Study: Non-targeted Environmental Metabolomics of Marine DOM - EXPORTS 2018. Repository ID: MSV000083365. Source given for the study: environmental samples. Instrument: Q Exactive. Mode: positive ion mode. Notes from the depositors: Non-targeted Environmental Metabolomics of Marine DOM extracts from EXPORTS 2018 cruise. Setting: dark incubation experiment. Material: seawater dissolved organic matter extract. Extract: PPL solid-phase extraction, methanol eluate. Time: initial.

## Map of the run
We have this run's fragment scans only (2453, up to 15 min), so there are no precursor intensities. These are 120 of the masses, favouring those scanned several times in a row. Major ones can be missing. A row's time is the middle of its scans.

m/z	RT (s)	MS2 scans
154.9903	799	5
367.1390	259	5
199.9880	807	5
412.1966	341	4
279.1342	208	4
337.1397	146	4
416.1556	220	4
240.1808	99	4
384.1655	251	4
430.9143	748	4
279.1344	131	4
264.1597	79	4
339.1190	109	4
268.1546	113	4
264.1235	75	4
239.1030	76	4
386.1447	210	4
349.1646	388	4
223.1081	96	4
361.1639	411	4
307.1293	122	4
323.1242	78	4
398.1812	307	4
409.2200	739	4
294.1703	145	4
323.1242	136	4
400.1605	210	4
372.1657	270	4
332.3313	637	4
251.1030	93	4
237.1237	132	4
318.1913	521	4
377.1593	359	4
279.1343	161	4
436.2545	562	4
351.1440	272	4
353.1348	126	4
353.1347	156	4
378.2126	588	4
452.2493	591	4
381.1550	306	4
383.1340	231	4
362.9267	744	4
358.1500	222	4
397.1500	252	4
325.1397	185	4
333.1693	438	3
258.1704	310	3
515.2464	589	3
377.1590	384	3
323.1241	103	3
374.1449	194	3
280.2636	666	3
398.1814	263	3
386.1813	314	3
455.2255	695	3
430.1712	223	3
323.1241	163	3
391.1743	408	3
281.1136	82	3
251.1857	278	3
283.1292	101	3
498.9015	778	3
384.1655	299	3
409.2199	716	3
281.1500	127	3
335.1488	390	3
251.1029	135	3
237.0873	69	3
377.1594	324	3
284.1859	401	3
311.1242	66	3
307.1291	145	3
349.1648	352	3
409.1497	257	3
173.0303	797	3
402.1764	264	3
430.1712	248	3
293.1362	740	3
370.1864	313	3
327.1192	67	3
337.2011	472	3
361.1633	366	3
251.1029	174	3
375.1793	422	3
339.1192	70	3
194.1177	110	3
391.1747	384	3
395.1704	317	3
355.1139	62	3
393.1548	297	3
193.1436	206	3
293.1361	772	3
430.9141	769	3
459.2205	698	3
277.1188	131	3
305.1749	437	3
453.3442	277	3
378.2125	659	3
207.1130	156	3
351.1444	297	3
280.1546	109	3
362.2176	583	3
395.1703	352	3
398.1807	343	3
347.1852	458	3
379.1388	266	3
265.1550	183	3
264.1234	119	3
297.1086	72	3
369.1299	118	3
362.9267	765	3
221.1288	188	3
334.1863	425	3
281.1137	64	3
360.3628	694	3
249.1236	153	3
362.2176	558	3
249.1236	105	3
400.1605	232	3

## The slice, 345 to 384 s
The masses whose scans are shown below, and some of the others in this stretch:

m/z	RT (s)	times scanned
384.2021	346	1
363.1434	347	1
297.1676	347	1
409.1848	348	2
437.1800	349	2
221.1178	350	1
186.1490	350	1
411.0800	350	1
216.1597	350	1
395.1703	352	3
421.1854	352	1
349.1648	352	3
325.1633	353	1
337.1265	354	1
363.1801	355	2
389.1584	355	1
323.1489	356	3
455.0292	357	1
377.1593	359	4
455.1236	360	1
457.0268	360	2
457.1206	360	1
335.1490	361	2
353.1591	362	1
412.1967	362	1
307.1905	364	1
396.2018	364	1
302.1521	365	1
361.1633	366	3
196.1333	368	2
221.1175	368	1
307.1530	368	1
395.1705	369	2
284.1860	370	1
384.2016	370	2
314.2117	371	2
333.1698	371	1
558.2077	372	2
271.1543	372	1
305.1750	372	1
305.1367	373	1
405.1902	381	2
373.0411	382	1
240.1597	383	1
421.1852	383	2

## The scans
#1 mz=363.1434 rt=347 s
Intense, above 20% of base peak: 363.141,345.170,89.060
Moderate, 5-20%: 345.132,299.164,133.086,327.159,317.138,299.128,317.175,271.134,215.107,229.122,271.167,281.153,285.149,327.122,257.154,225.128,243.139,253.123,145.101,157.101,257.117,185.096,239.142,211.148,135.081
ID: Neutral losses: H2O to 345.132, 2 H2O to 327.122, CH2O2 to 317.138, CH2O2 + H2O to 299.128. By mass alone: 157.101 C12H13+, 145.101 C11H13+, 135.081 C9H11O+, 133.086 C6H13O3+, 89.060 C4H9O2+. Possible markers: 133.086 (polyethylene glycol unit), 89.060 (polyethylene glycol unit). No formula scored well. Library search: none.

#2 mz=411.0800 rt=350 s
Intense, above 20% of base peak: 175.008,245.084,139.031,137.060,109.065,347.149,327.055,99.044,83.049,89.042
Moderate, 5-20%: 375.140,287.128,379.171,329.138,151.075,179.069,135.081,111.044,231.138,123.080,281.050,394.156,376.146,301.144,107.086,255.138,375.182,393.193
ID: By mass alone: 137.060 C8H9O2+, 135.081 C9H11O+, 111.044 C6H7O2+, 109.065 C7H9O+, 107.086 C8H11+, 99.044 C5H7O2+, 83.049 C5H7O+. No formula scored well. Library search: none.

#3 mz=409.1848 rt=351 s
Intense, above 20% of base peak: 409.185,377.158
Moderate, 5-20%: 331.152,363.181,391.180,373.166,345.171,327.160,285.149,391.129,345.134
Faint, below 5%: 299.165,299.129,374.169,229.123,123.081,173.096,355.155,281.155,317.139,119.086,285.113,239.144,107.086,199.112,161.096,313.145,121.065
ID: Ion formula probably C21H29O8+. A better scan would help confirm this.

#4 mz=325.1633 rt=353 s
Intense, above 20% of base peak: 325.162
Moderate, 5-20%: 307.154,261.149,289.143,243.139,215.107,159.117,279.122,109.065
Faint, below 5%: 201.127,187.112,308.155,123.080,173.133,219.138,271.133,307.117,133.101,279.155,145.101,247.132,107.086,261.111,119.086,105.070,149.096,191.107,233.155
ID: Neutral losses: H2O to 307.154, 2 H2O to 289.143, C2H6O to 279.122. By mass alone: 173.133 C13H17+, 159.117 C12H15+, 149.096 C10H13O+, 145.101 C11H13+, 133.101 C10H13+, 119.086 C9H11+, 109.065 C7H9O+, 107.086 C8H11+, 105.070 C8H9+. No formula scored well. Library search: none.

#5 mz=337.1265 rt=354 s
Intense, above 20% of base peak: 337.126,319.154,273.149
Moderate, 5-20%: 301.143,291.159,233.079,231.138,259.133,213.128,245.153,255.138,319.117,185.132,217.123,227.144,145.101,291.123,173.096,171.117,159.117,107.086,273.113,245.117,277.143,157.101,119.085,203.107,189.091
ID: Probably not a sample metabolite as such: calcium adduct ion, CaC15H25N2O2S+.

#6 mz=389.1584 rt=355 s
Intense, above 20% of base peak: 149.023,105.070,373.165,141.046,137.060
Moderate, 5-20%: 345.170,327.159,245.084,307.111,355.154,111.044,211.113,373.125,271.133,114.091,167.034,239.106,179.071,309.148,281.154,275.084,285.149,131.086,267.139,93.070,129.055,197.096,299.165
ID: Ion formula probably C19H26NaO7+. A better scan would help confirm this.
Assigned peaks:
  m/z 285.149 C18H21O3+
  m/z 271.133 C17H19O3+
  m/z 267.139 C18H19O2+
  m/z 239.106 C16H15O2+
  m/z 211.113 C15H15O+
  m/z 197.096 C14H13O+
  m/z 179.071 C10H11O3+
  m/z 167.034 C8H7O4+
  m/z 149.023 C8H5O3+
  m/z 137.060 C8H9O2+
  m/z 131.086 C10H11+
  m/z 129.055 C6H9O3+
  m/z 111.044 C6H7O2+
  m/z 105.070 C8H9+
  m/z 93.070 C7H9+

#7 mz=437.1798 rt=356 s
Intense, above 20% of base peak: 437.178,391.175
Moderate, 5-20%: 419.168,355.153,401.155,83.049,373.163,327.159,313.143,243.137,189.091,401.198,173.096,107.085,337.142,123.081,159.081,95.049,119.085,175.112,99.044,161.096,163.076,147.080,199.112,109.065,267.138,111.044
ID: Neutral losses: CH2O2 to 391.175, CH2O2 + H2O to 373.163. By mass alone: 173.096 C12H13O+, 147.080 C10H11O+, 119.085 C9H11+, 111.044 C6H7O2+, 109.065 C7H9O+, 107.085 C8H11+, 99.044 C5H7O2+, 95.049 C6H7O+, 83.049 C5H7O+. No formula scored well. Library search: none.

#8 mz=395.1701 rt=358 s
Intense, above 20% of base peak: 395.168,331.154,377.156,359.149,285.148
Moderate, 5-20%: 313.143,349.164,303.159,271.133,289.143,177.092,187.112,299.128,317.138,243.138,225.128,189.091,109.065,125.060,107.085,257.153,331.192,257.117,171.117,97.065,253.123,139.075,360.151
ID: Neutral losses: 2 H2O to 359.149, CH2O2 to 349.164, CH2O2 + H2O to 331.154. By mass alone: 171.117 C13H15+, 125.060 C7H9O2+, 109.065 C7H9O+, 107.085 C8H11+, 97.065 C6H9O+. No formula scored well. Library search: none.

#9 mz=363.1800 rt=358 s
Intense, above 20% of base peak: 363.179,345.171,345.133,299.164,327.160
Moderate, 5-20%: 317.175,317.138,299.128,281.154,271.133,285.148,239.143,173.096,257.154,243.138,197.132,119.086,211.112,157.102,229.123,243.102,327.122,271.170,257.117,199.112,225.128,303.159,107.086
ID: Likely formula C20H26O6 ([M+H]+, ion C20H27O6+).
Assigned peaks:
  m/z 363.179 precursor
  m/z 345.171 C20H25O5+
  m/z 327.160 C20H23O4+
  m/z 317.175 C19H25O4+
  m/z 317.138 C18H21O5+
  m/z 303.159 C18H23O4+
  m/z 299.164 C19H23O3+
  m/z 299.128 C18H19O4+
  m/z 285.148 C18H21O3+
  m/z 281.154 C19H21O2+
  m/z 271.170 C18H23O2+
  m/z 271.133 C17H19O3+
  m/z 257.154 C17H21O2+
  m/z 257.117 C16H17O3+
  m/z 243.138 C16H19O2+
  m/z 243.102 C15H15O3+
  m/z 239.143 C17H19O+
  m/z 229.123 C15H17O2+
  m/z 225.128 C16H17O+
  m/z 211.112 C15H15O+
  m/z 199.112 C14H15O+
  m/z 197.132 C15H17+
  m/z 173.096 C12H13O+
  m/z 157.102 C12H13+
  m/z 119.086 C9H11+
  m/z 107.086 C8H11+

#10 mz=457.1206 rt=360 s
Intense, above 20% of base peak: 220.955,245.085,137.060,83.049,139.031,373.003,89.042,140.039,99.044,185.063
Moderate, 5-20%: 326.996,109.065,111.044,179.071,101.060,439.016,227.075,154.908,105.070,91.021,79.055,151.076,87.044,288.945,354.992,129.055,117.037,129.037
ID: By mass alone: 151.076 C9H11O2+, 137.060 C8H9O2+, 129.055 C6H9O3+, 111.044 C6H7O2+, 109.065 C7H9O+, 105.070 C8H9+, 101.060 C5H9O2+, 99.044 C5H7O2+, 87.044 C4H7O2+, 83.049 C5H7O+, 79.055 C6H7+. No formula scored well. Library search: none.

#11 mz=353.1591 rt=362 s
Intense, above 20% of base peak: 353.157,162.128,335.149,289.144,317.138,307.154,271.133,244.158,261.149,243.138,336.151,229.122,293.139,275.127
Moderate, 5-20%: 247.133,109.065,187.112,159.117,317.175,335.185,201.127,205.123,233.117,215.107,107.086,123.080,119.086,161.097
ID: Neutral losses: H2O to 335.149, 2 H2O to 317.138, CH2O2 to 307.154, CH2O2 + H2O to 289.144. By mass alone: 162.128 C11H16N+, 159.117 C12H15+, 119.086 C9H11+, 109.065 C7H9O+, 107.086 C8H11+. No formula scored well. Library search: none.

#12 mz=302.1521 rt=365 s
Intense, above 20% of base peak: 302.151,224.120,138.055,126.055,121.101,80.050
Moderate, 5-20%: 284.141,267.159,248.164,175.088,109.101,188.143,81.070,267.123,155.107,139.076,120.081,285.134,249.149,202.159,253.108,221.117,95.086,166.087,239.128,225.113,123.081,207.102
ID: Neutral losses: H2O to 284.141. Formula candidates: C14H25NO4P+, score 0.63; C15H25ClNO3+, score 0.12. The first would be C14H24NO4P as [M+H]+. Under C14H25NO4P+: fragment formulas: 284.141 C14H23NO3P+, 202.159 C14H20N+, 188.143 C13H18N+, 121.101 C9H13+, 120.081 C8H10N+, 109.101 C8H13+, 95.086 C7H11+, 81.070 C6H9+, 80.050 C5H6N+. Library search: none.

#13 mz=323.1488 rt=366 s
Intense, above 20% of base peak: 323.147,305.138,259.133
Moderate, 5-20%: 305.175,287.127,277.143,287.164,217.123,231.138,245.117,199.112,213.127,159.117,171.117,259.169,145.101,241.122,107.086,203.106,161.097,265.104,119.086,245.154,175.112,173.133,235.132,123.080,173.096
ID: Neutral losses: H2O to 305.138, 2 H2O to 287.127, CH2O2 to 277.143, CH2O2 + H2O to 259.133. By mass alone: 173.133 C13H17+, 171.117 C13H15+, 159.117 C12H15+, 145.101 C11H13+, 119.086 C9H11+, 107.086 C8H11+. No formula scored well. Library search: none.

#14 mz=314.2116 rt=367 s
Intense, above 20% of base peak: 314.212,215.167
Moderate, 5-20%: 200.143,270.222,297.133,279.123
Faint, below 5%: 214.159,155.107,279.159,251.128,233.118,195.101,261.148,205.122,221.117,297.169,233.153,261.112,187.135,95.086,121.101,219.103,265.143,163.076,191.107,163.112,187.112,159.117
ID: Likely formula C20H27NO2 ([M+H]+, ion C20H28NO2+).
Assigned peaks:
  m/z 314.212 precursor
  m/z 270.222 C19H28N+
  m/z 233.153 C15H21O2+
  m/z 215.167 C15H21N+•
  m/z 214.159 C15H20N+
  m/z 205.122 C13H17O2+
  m/z 200.143 C14H18N+
  m/z 155.107 C9H15O2+
  m/z 121.101 C9H13+
  m/z 95.086 C7H11+

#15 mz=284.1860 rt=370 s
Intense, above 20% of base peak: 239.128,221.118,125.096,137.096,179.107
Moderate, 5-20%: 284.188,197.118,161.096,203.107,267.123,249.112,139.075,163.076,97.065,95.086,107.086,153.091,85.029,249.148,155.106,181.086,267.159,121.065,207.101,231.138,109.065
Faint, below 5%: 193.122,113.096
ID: Ion formula probably C15H26NO4+. This ion alone may not settle the call.
Assigned peaks:
  m/z 284.188 precursor
  m/z 267.159 C15H23O4+
  m/z 249.148 C15H21O3+
  m/z 239.128 C13H19O4+
  m/z 231.138 C15H19O2+
  m/z 221.118 C13H17O3+
  m/z 207.101 C12H15O3+
  m/z 203.107 C13H15O2+
  m/z 197.118 C11H17O3+
  m/z 193.122 C12H17O2+
  m/z 181.086 C10H13O3+
  m/z 179.107 C11H15O2+
  m/z 155.106 C9H15O2+
  m/z 153.091 C9H13O2+
  m/z 139.075 C8H11O2+
  m/z 137.096 C9H13O+
  m/z 125.096 C8H13O+
  m/z 121.065 C8H9O+
  m/z 113.096 C7H13O+
  m/z 109.065 C7H9O+
  m/z 107.086 C8H11+
  m/z 97.065 C6H9O+
  m/z 95.086 C7H11+
  m/z 85.029 C4H5O2+

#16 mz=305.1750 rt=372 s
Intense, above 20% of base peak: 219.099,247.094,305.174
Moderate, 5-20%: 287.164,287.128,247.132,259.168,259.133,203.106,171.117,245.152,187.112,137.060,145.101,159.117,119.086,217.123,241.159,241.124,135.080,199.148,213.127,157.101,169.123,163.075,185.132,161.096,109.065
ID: The ion is C18H25O4+.

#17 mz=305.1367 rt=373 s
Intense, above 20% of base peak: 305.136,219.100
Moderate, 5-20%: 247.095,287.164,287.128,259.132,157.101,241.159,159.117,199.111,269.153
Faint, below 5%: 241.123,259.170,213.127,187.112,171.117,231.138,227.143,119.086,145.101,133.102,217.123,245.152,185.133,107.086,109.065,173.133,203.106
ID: Neutral losses: CH2O2 to 259.132. By mass alone: 171.117 C13H15+, 159.117 C12H15+, 157.101 C12H13+, 133.102 C10H13+, 119.086 C9H11+, 109.065 C7H9O+, 107.086 C8H11+. No formula scored well. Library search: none.

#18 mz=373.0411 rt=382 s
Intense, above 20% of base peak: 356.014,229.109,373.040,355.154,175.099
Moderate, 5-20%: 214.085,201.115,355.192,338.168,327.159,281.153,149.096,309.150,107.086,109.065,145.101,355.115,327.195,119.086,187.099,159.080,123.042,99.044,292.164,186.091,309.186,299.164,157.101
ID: Neutral losses: NH3 to 356.014. By mass alone: 159.080 C11H11O+, 157.101 C12H13+, 149.096 C10H13O+, 145.101 C11H13+, 119.086 C9H11+, 109.065 C7H9O+, 107.086 C8H11+, 99.044 C5H7O2+. No formula scored well. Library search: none.

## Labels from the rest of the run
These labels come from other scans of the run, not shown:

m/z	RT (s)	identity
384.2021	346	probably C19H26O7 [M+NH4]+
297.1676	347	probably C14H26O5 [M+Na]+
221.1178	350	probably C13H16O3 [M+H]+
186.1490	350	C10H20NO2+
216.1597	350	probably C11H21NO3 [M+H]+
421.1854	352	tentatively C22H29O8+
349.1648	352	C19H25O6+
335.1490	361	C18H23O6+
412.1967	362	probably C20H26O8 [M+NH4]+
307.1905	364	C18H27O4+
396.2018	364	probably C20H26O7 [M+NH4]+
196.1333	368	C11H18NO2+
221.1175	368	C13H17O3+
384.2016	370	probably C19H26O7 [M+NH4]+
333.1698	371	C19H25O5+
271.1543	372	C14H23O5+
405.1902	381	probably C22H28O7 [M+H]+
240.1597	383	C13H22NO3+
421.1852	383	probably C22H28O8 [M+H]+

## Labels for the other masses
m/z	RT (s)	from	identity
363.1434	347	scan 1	unassigned
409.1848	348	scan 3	tentatively C21H29O8+
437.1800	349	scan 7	unassigned
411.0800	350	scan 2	unassigned
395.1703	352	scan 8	unassigned
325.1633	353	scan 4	unassigned
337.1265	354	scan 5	probably a calcium adduct ion
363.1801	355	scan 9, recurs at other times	probably C20H26O6 [M+H]+ (perhaps background, or a peak's tail)
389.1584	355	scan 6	tentatively C19H26NaO7+
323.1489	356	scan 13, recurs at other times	unassigned (perhaps background, or a peak's tail)
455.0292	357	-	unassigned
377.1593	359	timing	probably [M+H-H2O]+ of the molecule that gives 412.1967 (C20H26O8)
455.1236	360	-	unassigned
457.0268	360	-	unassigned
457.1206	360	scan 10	unassigned
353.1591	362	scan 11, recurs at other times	unassigned (perhaps background, or a peak's tail)
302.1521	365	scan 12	unassigned
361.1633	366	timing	probably [M+H-H2O]+ of the molecule that gives 396.2018 (C20H26O7)
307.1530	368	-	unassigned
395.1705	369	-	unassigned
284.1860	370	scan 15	tentatively C15H26NO4+
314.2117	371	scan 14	probably C20H27NO2 [M+H]+
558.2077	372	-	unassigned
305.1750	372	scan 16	probably C18H25O4+
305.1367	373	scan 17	unassigned
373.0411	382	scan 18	unassigned

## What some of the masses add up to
- At 362 s, 2 masses probably come from one molecule, C20H26O8: 412.1967 [M+NH4]+ and 377.1593 [M+H-H2O]+.
- At 364 s, 2 masses probably come from one molecule, C20H26O7: 396.2018 [M+NH4]+ and 361.1633 [M+H-H2O]+.